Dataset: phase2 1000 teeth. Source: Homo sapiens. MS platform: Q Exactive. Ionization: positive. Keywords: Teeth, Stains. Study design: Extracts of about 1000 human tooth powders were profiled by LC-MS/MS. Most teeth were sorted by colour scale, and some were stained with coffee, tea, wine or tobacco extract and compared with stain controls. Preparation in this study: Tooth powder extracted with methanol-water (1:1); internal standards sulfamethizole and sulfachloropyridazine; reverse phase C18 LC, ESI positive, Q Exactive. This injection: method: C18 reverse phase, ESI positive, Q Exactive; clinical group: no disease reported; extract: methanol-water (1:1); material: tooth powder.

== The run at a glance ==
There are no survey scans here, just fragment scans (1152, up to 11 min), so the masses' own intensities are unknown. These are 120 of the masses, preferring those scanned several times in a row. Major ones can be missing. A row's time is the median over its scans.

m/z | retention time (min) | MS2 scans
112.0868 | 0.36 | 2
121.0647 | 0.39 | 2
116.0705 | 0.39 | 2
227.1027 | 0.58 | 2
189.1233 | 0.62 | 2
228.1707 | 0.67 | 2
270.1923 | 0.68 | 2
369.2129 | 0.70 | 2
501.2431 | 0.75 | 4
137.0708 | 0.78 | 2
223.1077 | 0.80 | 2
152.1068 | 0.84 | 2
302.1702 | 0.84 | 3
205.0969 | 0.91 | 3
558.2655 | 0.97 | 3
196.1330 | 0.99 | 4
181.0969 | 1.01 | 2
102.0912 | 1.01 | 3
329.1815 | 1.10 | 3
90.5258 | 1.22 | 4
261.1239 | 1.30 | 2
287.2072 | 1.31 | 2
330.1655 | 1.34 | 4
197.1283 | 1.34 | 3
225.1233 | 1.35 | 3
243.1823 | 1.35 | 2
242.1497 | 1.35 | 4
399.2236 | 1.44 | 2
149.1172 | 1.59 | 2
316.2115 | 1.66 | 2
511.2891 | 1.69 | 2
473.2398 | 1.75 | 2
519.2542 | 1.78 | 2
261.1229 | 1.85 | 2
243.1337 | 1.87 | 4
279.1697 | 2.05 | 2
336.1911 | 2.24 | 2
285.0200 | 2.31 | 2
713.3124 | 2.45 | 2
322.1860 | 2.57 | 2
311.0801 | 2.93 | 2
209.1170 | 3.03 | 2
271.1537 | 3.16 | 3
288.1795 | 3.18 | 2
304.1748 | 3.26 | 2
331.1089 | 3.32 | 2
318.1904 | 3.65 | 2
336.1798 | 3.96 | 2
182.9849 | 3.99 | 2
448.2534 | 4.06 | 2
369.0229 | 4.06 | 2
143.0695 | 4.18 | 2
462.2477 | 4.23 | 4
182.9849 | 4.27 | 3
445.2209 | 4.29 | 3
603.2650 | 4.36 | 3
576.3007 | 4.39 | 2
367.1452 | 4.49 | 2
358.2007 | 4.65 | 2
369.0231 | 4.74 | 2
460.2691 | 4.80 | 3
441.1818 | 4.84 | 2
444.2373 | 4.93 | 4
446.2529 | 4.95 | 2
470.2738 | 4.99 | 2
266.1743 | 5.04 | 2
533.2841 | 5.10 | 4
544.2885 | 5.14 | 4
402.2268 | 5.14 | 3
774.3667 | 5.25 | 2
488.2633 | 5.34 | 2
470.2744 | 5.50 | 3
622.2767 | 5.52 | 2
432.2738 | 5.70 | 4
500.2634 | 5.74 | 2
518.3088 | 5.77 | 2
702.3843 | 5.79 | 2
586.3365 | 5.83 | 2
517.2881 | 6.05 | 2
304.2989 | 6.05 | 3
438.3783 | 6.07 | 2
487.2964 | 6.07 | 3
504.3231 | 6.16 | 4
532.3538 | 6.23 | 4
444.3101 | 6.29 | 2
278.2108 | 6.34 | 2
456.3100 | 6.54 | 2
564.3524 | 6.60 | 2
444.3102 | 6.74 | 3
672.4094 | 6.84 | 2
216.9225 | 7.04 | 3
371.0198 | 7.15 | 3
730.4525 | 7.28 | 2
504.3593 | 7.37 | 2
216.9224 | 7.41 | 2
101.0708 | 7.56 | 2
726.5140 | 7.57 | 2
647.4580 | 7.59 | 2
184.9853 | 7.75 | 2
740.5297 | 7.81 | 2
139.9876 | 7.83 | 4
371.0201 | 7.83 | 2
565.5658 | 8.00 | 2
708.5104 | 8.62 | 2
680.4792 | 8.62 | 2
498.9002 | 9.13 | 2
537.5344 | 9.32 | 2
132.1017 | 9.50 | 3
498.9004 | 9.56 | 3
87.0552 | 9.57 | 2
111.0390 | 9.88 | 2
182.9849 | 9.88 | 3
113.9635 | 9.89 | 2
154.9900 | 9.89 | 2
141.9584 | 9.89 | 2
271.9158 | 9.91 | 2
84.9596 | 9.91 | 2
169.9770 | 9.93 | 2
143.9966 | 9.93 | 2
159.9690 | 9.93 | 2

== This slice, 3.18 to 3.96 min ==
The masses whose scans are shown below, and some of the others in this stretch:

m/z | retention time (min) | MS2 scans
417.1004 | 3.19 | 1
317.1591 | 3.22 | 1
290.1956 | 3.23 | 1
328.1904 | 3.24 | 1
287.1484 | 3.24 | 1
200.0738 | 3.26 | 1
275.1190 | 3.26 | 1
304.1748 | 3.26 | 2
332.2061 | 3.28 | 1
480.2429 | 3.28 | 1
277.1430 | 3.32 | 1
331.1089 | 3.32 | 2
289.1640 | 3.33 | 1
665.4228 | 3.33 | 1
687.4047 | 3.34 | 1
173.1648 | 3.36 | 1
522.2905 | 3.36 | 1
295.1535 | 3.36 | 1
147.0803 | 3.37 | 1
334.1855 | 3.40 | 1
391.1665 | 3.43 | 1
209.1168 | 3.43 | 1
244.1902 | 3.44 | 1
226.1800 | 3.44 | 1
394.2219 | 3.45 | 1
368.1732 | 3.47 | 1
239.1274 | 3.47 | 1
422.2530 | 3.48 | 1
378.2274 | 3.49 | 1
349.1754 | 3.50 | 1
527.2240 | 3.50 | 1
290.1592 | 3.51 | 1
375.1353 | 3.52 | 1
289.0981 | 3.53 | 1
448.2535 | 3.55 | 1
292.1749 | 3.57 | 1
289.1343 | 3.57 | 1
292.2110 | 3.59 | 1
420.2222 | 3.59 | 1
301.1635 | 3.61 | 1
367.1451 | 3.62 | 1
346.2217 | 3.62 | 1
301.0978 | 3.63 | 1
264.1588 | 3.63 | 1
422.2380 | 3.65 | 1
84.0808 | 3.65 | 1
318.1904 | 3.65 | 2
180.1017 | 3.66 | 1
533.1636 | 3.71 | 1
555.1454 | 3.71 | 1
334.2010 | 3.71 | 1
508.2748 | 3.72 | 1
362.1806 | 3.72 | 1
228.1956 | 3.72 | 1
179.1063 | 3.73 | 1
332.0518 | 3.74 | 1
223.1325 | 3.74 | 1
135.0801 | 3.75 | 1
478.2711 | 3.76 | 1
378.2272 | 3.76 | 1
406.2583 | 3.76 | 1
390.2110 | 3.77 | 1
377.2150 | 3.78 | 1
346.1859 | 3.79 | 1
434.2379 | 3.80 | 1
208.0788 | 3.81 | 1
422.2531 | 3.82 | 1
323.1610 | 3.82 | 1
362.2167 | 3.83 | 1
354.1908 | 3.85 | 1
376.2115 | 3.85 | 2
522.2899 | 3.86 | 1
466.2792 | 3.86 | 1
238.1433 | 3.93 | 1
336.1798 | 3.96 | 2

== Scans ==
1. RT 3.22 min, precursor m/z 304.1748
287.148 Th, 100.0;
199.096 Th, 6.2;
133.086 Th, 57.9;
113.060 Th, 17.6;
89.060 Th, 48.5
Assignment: The ion is C14H26NO6+. (p = 0.98).
Peaks:
m/z 287.148 C14H23O6+ (NH3 lost)
m/z 199.096 C10H15O4+
m/z 133.086 C6H13O3+
m/z 113.060 C6H9O2+
m/z 89.060 C4H9O2+

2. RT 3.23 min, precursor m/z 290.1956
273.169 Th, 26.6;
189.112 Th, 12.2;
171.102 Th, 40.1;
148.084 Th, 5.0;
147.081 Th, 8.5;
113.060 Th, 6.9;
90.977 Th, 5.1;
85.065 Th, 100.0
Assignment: The ion is C14H28NO5+. (p = 1.00).
Peaks:
m/z 273.169 C14H25O5+ (NH3 lost)
m/z 189.112 C9H17O4+
m/z 171.102 C9H15O3+
m/z 147.081 C10H11O+
m/z 113.060 C6H9O2+
m/z 85.065 C5H9O+

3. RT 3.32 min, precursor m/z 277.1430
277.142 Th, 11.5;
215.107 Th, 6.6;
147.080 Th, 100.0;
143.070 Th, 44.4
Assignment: The ion is C16H21O4+. (p = 0.98).
Peaks:
m/z 277.142 C16H21O4+ precursor
m/z 215.107 C14H15O2+ (C2H6O2 lost)
m/z 147.080 C10H11O+
m/z 143.070 C7H11O3+

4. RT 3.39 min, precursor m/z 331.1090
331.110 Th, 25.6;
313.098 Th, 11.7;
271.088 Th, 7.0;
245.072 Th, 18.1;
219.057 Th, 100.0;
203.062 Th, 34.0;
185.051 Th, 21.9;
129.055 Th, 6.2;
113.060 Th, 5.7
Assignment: Level 4: C18H19O4P | [M+H]+.
Peaks:
m/z 331.110 C18H20O4P+ precursor
m/z 313.098 C18H18O3P+ (H2O lost)

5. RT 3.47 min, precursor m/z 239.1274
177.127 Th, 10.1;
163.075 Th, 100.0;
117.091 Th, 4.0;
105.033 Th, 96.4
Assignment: Likely formula C13H18O4 ([M+H]+, ion C13H19O4+). (p = 0.97).
Peaks:
m/z 177.127 C12H17O+ (CH2O3 lost)
m/z 163.075 C10H11O2+ (C3H8O2 lost)
m/z 117.091 C6H13O2+
m/z 105.033 C7H5O+

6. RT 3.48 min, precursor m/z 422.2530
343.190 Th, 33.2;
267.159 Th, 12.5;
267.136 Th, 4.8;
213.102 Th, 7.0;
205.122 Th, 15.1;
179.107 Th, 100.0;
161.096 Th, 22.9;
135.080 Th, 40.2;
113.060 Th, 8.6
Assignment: Likely formula C23H32O6 ([M+NH4]+, ion C23H36NO6+). (p = 0.99).
Peaks:
m/z 343.190 C21H27O4+
m/z 267.159 C15H23O4+
m/z 205.122 C13H17O2+
m/z 179.107 C11H15O2+
m/z 161.096 C11H13O+
m/z 135.080 C9H11O+
m/z 113.060 C6H9O2+
Ranked candidates for C23H32O6 [M+NH4]+:
CC(C)(c1ccc(OCCO)cc1)c1ccc(OCCOCCOCCO)cc1 (in silico) (0.08)
CC(C)(c1ccc(OCCOCCO)cc1)c1ccc(OCCOCCO)cc1 (0.04)
CC(O)OCCOc1ccc(C(C)(C)c2ccc(OCCOC(C)O)cc2)cc1 (0.03)
none of these (0.85)

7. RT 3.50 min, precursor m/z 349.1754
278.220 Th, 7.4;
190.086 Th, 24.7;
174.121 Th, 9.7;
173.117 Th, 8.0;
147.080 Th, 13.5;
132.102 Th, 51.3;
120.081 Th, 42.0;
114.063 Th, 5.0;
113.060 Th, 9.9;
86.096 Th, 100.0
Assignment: Likely formula C18H24N2O5 ([M+H]+, ion C18H25N2O5+). (p = 0.94).
Peaks:
m/z 190.086 C11H12NO2+
m/z 173.117 C9H17O3+
m/z 147.080 C10H11O+
m/z 132.102 C6H14NO2+
m/z 120.081 C8H10N+
m/z 113.060 C6H9O2+
m/z 86.096 C5H12N+

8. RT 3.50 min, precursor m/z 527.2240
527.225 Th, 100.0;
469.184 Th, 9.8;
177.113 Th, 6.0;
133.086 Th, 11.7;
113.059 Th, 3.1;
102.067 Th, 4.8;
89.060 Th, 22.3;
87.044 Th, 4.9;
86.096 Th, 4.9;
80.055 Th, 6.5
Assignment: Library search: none. Formula: undetermined. Fragments with one fitting formula: 133.086 C6H13O3+, 89.060 C4H9O2+, 87.044 C4H7O2+, 86.096 C5H12N+.

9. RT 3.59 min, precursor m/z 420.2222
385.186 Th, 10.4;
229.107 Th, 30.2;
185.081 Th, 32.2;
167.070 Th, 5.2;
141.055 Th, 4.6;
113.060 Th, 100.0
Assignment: Likely formula C19H30O9 ([M+NH4]+, ion C19H34NO9+). (p = 0.97).
Peaks:
m/z 385.186 C19H29O8+ (H2O + NH3 lost)
m/z 229.107 C11H17O5+
m/z 185.081 C9H13O4+
m/z 167.070 C9H11O3+
m/z 141.055 C7H9O3+
m/z 113.060 C6H9O2+

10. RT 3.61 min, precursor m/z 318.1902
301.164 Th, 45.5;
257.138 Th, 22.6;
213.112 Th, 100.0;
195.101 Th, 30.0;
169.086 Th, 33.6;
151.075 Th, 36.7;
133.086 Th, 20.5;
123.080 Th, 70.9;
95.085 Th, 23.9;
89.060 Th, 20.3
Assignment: Likely formula C15H24O6 ([M+NH4]+, ion C15H28NO6+). (p = 0.86).
Peaks:
m/z 301.164 C15H25O6+ (NH3 lost)
m/z 257.138 C13H21O5+ (C2H7NO lost)
m/z 213.112 C11H17O4+
m/z 169.086 C9H13O3+
m/z 151.075 C9H11O2+
m/z 133.086 C6H13O3+
m/z 123.080 C8H11O+
m/z 95.085 C7H11+
m/z 89.060 C4H9O2+

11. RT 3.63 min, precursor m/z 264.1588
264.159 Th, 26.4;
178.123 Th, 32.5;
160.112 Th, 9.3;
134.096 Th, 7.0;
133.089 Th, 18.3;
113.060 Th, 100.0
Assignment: The ion is C15H22NO3+. (p = 0.99).
Peaks:
m/z 264.159 C15H22NO3+ precursor
m/z 178.123 C11H16NO+ (C4H6O2 lost)
m/z 160.112 C11H14N+
m/z 134.096 C9H12N+
m/z 113.060 C6H9O2+

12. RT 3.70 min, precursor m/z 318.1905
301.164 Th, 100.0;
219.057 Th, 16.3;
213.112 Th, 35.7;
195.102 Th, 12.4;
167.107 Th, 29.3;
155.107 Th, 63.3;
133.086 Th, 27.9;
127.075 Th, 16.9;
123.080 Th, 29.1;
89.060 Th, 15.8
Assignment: Likely formula C15H24O6 ([M+NH4]+, ion C15H28NO6+). (p = 0.76).
Peaks:
m/z 301.164 C15H25O6+ (NH3 lost)
m/z 213.112 C11H17O4+
m/z 167.107 C10H15O2+
m/z 155.107 C9H15O2+
m/z 133.086 C6H13O3+
m/z 127.075 C7H11O2+
m/z 123.080 C8H11O+
m/z 89.060 C4H9O2+

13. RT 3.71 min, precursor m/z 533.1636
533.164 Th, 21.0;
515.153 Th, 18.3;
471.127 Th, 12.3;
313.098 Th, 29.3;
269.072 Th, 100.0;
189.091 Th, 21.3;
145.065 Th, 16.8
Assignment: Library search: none. Candidate ion formulas, none certain: C30H31O5P2+, score 0.76; C25H26N4NaO8+, score 0.10. If right, neutral C30H30O5P2, [M+H]+. Assuming C30H31O5P2+: fragments: 515.153 C30H29O4P2+, 471.127 C28H25O3P2+, 189.091 C12H13O2+, 145.065 C10H9O+. Precursor loses H2O to 515.153.

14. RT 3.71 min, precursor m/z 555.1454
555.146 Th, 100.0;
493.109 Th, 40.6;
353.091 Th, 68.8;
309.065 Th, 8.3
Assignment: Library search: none. Candidate ion formulas, none certain: C23H27N2O14+, score 0.49.

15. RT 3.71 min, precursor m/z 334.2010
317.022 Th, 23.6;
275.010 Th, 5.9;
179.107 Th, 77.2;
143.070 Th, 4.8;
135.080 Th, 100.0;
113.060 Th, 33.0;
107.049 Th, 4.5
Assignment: Likely CC(C)(c1ccc(OCCO)cc1)c1ccc(OCCO)cc1 (C19H24O4, [M+NH4]+). (p = 0.76). Class: Benzene and substituted derivatives.
Peaks:
m/z 179.107 C11H15O2+ (*C(C)(C)c1ccc(OCCO)cc1)
m/z 143.070 C7H11O3+
m/z 135.080 C9H11O+
m/z 113.060 C6H9O2+
m/z 107.049 C7H7O+
Ranked candidates for C19H24O4 [M+NH4]+:
CC(C)(c1ccc(OCCO)cc1)c1ccc(OCCO)cc1 (0.76)
none of these (0.24)

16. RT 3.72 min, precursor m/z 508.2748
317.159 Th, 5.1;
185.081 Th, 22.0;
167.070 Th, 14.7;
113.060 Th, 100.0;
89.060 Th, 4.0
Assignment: Likely formula C23H38O11 ([M+NH4]+, ion C23H42NO11+). (p = 0.85).
Peaks:
m/z 317.159 C15H25O7+
m/z 185.081 C9H13O4+
m/z 167.070 C9H11O3+
m/z 113.060 C6H9O2+
m/z 89.060 C4H9O2+

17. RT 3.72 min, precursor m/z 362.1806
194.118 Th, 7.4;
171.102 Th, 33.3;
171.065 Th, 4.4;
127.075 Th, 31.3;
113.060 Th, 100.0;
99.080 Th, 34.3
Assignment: Likely formula C16H24O8 ([M+NH4]+, ion C16H28NO8+). (p = 0.94).
Peaks:
m/z 194.118 C11H16NO2+
m/z 171.102 C9H15O3+
m/z 171.065 C8H11O4+
m/z 127.075 C7H11O2+
m/z 113.060 C6H9O2+
m/z 99.080 C6H11O+

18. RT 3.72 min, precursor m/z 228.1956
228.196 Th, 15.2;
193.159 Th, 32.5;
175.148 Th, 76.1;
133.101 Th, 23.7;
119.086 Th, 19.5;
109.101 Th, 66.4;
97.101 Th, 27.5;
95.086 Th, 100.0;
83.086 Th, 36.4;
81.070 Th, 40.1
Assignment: The ion is C13H26NO2+. (p = 1.00).
Peaks:
m/z 228.196 C13H26NO2+ precursor
m/z 193.159 C13H21O+ (H2O + NH3 lost)
m/z 175.148 C13H19+ (2 H2O + NH3 lost)
m/z 133.101 C10H13+
m/z 119.086 C9H11+
m/z 109.101 C8H13+
m/z 97.101 C7H13+
m/z 95.086 C7H11+
m/z 83.086 C6H11+
m/z 81.070 C6H9+

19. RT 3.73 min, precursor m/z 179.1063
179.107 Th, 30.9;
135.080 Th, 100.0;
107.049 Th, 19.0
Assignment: The ion is C11H15O2+. (p = 0.99).
Peaks:
m/z 179.107 C11H15O2+ precursor
m/z 135.080 C9H11O+ (C2H4O lost)
m/z 107.049 C7H7O+ (C4H8O lost)
Ranked candidates for C11H14O2 [M+H]+:
3-(4-hydroxyphenyl)-3-methylbutanal, CC(C)(CC=O)c1ccc(O)cc1 (0.21)
2,4,4-trimethyl-1,3-benzodioxine, CC1Oc2ccccc2C(C)(C)O1 (0.03)
none of these (0.76)

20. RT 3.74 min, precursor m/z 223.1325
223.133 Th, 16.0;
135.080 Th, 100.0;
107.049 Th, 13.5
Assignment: The ion is C13H19O3+. (p = 1.00).
Peaks:
m/z 223.133 C13H19O3+ precursor
m/z 135.080 C9H11O+ (C4H8O2 lost)
m/z 107.049 C7H7O+

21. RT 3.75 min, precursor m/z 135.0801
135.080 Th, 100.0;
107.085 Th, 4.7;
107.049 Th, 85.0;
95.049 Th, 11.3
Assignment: The ion is C9H11O+. (p = 1.00).
Peaks:
m/z 135.080 C9H11O+ precursor
m/z 107.085 C8H11+ (CO lost)
m/z 107.049 C7H7O+ (C2H4 lost)
m/z 95.049 C6H7O+ (C3H4 lost)

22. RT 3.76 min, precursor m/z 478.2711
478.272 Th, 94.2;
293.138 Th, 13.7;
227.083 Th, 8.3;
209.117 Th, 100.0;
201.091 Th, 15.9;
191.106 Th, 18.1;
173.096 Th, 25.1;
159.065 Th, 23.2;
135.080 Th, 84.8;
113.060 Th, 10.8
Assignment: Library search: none. Candidate ion formulas, none certain: C26H41NO5P+, score 0.25.

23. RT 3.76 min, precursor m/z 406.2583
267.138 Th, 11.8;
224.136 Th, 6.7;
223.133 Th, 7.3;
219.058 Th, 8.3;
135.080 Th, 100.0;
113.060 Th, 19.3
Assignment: Likely formula C23H32O5 ([M+NH4]+, ion C23H36NO5+). (p = 0.95).
Peaks:
m/z 223.133 C13H19O3+
m/z 135.080 C9H11O+
m/z 113.060 C6H9O2+
Ranked candidates for C23H32O5 [M+NH4]+:
CCC(O)COc1ccc(C(C)(C)c2ccc(OCC(O)COC)cc2)cc1 (0.10)
COCC(O)COc1ccc(C(C)(C)c2ccc(OCC(C)CO)cc2)cc1 (0.06)
none of these (0.84)

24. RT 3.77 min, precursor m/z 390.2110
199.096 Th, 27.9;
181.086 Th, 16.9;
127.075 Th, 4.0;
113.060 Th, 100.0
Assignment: Likely formula C18H28O8 ([M+NH4]+, ion C18H32NO8+). (p = 0.99).
Peaks:
m/z 199.096 C10H15O4+
m/z 181.086 C10H13O3+
m/z 127.075 C7H11O2+
m/z 113.060 C6H9O2+
Ranked candidates for C18H28O8 [M+NH4]+:
C=C(C)C(=O)OCCOCCOCCOC(=O)C1CCCCC1C(=O)O (in silico) (0.08)
C=C(C)C(=O)OCCOCCOCCOC(=O)C1CCC(C(=O)O)CC1 (in silico) (0.08)
none of these (0.84)

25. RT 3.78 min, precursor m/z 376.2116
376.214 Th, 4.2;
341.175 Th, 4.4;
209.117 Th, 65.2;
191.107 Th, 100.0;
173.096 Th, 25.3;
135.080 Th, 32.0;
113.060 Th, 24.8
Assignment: C21H26O5, seen as [M+NH4]+. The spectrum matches Bisphenol A (2,3-dihydroxypropyl) glycidyl ether, CC(C)(c1ccc(OCC(O)CO)cc1)c1ccc(OCC2CO2)cc1 (MSI level 2). No standard was run, so an isomer is possible.
Peaks:
m/z 376.214 C21H30NO5+ precursor
m/z 341.175 C21H25O4+ (H2O + NH3 lost)
m/z 209.117 C12H17O3+ (*C(C)(C)c1ccc(OCC(O)CO)cc1)
m/z 191.107 C12H15O2+ (*C(C)(C)c1ccc(OCC2CO2)cc1)
m/z 173.096 C12H13O+
m/z 135.080 C9H11O+

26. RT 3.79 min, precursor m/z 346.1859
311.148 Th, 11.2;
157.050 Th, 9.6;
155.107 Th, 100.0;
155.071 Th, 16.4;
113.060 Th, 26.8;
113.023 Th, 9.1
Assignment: Likely formula C16H24O7 ([M+NH4]+, ion C16H28NO7+). (p = 0.98).
Peaks:
m/z 311.148 C16H23O6+ (H2O + NH3 lost)
m/z 157.050 C7H9O4+
m/z 155.107 C9H15O2+
m/z 155.071 C8H11O3+
m/z 113.060 C6H9O2+
m/z 113.023 C5H5O3+

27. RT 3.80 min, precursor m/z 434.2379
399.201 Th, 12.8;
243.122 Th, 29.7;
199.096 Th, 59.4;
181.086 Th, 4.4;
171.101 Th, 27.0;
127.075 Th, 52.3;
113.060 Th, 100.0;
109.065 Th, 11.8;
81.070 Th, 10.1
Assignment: Likely formula C20H32O9 ([M+NH4]+, ion C20H36NO9+). (p = 0.93). Class: Carboxylic acids and derivatives.
Peaks:
m/z 399.201 C20H31O8+ (H2O + NH3 lost)
m/z 243.122 C12H19O5+
m/z 199.096 C10H15O4+
m/z 181.086 C10H13O3+
m/z 171.101 C9H15O3+
m/z 127.075 C7H11O2+
m/z 113.060 C6H9O2+
m/z 109.065 C7H9O+
m/z 81.070 C6H9+

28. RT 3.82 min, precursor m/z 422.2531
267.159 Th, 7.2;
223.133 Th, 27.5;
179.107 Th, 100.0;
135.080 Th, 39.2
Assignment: Likely formula C23H32O6 ([M+NH4]+, ion C23H36NO6+). (p = 0.99).
Peaks:
m/z 267.159 C15H23O4+
m/z 223.133 C13H19O3+
m/z 179.107 C11H15O2+
m/z 135.080 C9H11O+
Ranked candidates for C23H32O6 [M+NH4]+:
CC(C)(c1ccc(OCCOCCO)cc1)c1ccc(OCCOCCO)cc1 (0.18)
CC(C)(c1ccc(OCCO)cc1)c1ccc(OCCOCCOCCO)cc1 (in silico) (0.18)
none of these (0.64)

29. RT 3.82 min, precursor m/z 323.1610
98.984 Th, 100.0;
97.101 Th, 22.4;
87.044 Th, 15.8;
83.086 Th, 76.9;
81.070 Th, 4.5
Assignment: Likely formula C14H27O6P ([M+H]+, ion C14H28O6P+). (p = 0.97).
Peaks:
m/z 98.984 H4O4P+
m/z 97.101 C7H13+
m/z 87.044 C4H7O2+
m/z 83.086 C6H11+
m/z 81.070 C6H9+
Ranked candidates for C14H27O6P [M+H]+:
10-Methacryloyloxydecyl dihydrogen phosphate, C=C(C)C(=O)OCCCCCCCCCCOP(=O)(O)O (0.46)
10-phosphonooxydecyl but-2-enoate, CC=CC(=O)OCCCCCCCCCCOP(=O)(O)O (0.10)
2-phosphonooxydecyl 2-methylprop-2-enoate, C=C(C)C(=O)OCC(CCCCCCCC)OP(=O)(O)O (0.03)
none of these (0.41)

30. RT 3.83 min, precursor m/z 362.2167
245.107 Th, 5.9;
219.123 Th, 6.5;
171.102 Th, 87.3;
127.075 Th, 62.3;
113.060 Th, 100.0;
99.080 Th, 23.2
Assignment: Likely formula C17H28O7 ([M+NH4]+, ion C17H32NO7+). (p = 1.00).
Peaks:
m/z 219.123 C10H19O5+
m/z 171.102 C9H15O3+
m/z 127.075 C7H11O2+
m/z 113.060 C6H9O2+
m/z 99.080 C6H11O+

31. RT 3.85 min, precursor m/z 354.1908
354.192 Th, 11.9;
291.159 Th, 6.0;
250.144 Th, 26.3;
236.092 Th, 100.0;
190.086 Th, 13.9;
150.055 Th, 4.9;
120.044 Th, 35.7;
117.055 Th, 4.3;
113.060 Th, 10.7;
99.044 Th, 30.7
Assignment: Likely formula C18H27NO6 ([M+H]+, ion C18H28NO6+). (p = 0.94).
Peaks:
m/z 354.192 C18H28NO6+ precursor
m/z 291.159 C17H23O4+ (CH5NO2 lost)
m/z 250.144 C14H20NO3+
m/z 236.092 C12H14NO4+
m/z 190.086 C11H12NO2+
m/z 150.055 C8H8NO2+
m/z 120.044 C7H6NO+
m/z 117.055 C5H9O3+
m/z 113.060 C6H9O2+
m/z 99.044 C5H7O2+

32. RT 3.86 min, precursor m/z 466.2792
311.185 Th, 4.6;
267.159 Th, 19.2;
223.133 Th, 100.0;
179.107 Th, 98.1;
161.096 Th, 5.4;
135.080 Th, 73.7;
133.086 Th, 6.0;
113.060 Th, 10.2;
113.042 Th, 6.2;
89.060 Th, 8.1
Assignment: Likely formula C25H36O7 ([M+NH4]+, ion C25H40NO7+). (p = 0.99). Class: Benzene and substituted derivatives.
Peaks:
m/z 311.185 C17H27O5+
m/z 267.159 C15H23O4+
m/z 223.133 C13H19O3+
m/z 179.107 C11H15O2+
m/z 161.096 C11H13O+
m/z 135.080 C9H11O+
m/z 113.060 C6H9O2+
Ranked candidates for C25H36O7 [M+NH4]+:
CC(C)(c1ccc(OCCOCCO)cc1)c1ccc(OCCOCCOCCO)cc1 (in silico) (0.21)
none of these (0.79)

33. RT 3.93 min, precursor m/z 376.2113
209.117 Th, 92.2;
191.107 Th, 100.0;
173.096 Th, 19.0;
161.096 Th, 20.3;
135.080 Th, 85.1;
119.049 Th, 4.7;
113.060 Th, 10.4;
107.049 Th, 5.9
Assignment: Neutral formula C21H26O5 ([M+NH4]+); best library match Bisphenol A (2,3-dihydroxypropyl) glycidyl ether, SMILES C(O)(CO)COc1ccc(C(C)(C)c2ccc(OCC3CO3)cc2)cc1.
Peaks:
m/z 209.117 C12H17O3+ (*C(C)(C)c1ccc(OCC(O)CO)cc1)
m/z 191.107 C12H15O2+ (*C(C)(C)c1ccc(OCC2CO2)cc1)
m/z 173.096 C12H13O+
m/z 161.096 C11H13O+
m/z 135.080 C9H11O+

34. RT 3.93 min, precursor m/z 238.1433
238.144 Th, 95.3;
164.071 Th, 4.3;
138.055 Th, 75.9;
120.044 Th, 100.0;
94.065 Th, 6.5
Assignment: Likely formula C13H19NO3 ([M+H]+, ion C13H20NO3+). (p = 1.00).
Peaks:
m/z 238.144 C13H20NO3+ precursor
m/z 164.071 C9H10NO2+ (C4H10O lost)
m/z 138.055 C7H8NO2+
m/z 120.044 C7H6NO+
m/z 94.065 C6H8N+
Ranked candidates for C13H19NO3 [M+H]+:
2-butoxyethyl 4-aminobenzoate, CCCCOCCOC(=O)c1ccc(N)cc1 (0.25)
none of these (0.75)

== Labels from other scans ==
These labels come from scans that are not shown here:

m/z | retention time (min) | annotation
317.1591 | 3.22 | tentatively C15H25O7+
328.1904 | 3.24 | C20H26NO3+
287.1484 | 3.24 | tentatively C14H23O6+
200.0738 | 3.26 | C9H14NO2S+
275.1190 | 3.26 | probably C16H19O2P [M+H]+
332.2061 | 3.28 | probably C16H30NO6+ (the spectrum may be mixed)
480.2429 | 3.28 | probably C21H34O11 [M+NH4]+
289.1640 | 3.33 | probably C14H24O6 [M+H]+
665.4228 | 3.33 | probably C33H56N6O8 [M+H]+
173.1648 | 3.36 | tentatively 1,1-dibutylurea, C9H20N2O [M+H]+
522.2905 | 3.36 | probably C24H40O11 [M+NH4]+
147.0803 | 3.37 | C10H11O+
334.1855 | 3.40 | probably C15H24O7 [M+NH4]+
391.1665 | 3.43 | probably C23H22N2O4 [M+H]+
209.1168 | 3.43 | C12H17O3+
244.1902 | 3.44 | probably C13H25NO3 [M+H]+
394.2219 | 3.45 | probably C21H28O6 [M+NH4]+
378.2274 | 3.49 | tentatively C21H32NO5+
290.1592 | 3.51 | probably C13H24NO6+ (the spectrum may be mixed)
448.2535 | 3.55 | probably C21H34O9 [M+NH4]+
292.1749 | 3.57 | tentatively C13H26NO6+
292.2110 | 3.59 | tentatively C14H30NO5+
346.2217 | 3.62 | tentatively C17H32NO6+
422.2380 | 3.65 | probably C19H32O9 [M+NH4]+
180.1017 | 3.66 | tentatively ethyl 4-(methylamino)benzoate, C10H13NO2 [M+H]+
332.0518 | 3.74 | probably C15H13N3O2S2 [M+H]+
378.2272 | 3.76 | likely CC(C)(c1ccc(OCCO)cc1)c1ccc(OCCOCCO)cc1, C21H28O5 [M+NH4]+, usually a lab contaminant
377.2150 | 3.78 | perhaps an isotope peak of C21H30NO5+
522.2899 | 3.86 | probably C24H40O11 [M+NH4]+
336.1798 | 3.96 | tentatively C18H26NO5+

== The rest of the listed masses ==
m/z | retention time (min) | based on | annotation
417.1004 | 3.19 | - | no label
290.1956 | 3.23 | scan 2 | C14H28NO5+
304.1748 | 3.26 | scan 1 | C14H26NO6+
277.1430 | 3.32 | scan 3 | C16H21O4+
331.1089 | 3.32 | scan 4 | probably C18H19O4P [M+H]+
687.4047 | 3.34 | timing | probably [M+Na]+ of the molecule that gives 665.4228 (C33H56N6O8)
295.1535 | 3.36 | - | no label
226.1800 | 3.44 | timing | probably [M+H-H2O]+ of the molecule that gives 244.1902 (C13H25NO3)
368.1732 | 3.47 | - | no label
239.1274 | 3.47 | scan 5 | probably C13H18O4 [M+H]+
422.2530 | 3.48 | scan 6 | probably C23H32O6 [M+NH4]+
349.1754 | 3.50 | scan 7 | probably C18H24N2O5 [M+H]+
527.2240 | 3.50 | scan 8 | no label
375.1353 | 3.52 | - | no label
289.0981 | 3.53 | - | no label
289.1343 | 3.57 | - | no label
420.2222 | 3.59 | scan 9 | probably C19H30O9 [M+NH4]+
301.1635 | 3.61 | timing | probably [M+H]+ of the molecule that gives 318.1904 (C15H24O6)
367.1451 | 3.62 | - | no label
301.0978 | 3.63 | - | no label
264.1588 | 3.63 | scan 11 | C15H22NO3+
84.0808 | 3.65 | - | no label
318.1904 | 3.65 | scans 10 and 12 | probably C15H24O6 [M+NH4]+
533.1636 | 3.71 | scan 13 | no label
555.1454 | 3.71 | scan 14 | no label
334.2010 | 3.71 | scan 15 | likely CC(C)(c1ccc(OCCO)cc1)c1ccc(OCCO)cc1, C19H24O4 [M+NH4]+
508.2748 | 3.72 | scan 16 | probably C23H38O11 [M+NH4]+
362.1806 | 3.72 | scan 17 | probably C16H24O8 [M+NH4]+
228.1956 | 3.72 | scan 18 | C13H26NO2+
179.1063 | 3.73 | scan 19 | C11H15O2+
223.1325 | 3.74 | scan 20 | C13H19O3+
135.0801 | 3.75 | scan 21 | C9H11O+
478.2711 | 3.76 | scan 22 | no label
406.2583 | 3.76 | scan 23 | probably C23H32O5 [M+NH4]+
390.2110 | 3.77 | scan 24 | probably C18H28O8 [M+NH4]+
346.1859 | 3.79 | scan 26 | probably C16H24O7 [M+NH4]+
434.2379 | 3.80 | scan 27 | probably C20H32O9 [M+NH4]+
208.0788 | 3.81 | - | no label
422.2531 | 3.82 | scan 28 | probably C23H32O6 [M+NH4]+
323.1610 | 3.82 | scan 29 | probably C14H27O6P [M+H]+
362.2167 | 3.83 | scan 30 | probably C17H28O7 [M+NH4]+
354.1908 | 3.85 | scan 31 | probably C18H27NO6 [M+H]+
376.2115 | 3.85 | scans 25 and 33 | putatively Bisphenol A (2,3-dihydroxypropyl) glycidyl ether, C21H26O5 [M+NH4]+, usually a lab contaminant
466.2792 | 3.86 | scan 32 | probably C25H36O7 [M+NH4]+
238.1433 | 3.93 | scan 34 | probably C13H19NO3 [M+H]+

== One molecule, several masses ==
- At 3.33 min, 2 masses probably come from one molecule, C33H56N6O8: 665.4228 [M+H]+ and 687.4047 [M+Na]+.
- At 3.44 min, 2 masses probably come from one molecule, C13H25NO3: 244.1902 [M+H]+ and 226.1800 [M+H-H2O]+.
- At 3.65 min, 2 masses probably come from one molecule, C15H24O6: 318.1904 [M+NH4]+ and 301.1635 [M+H]+.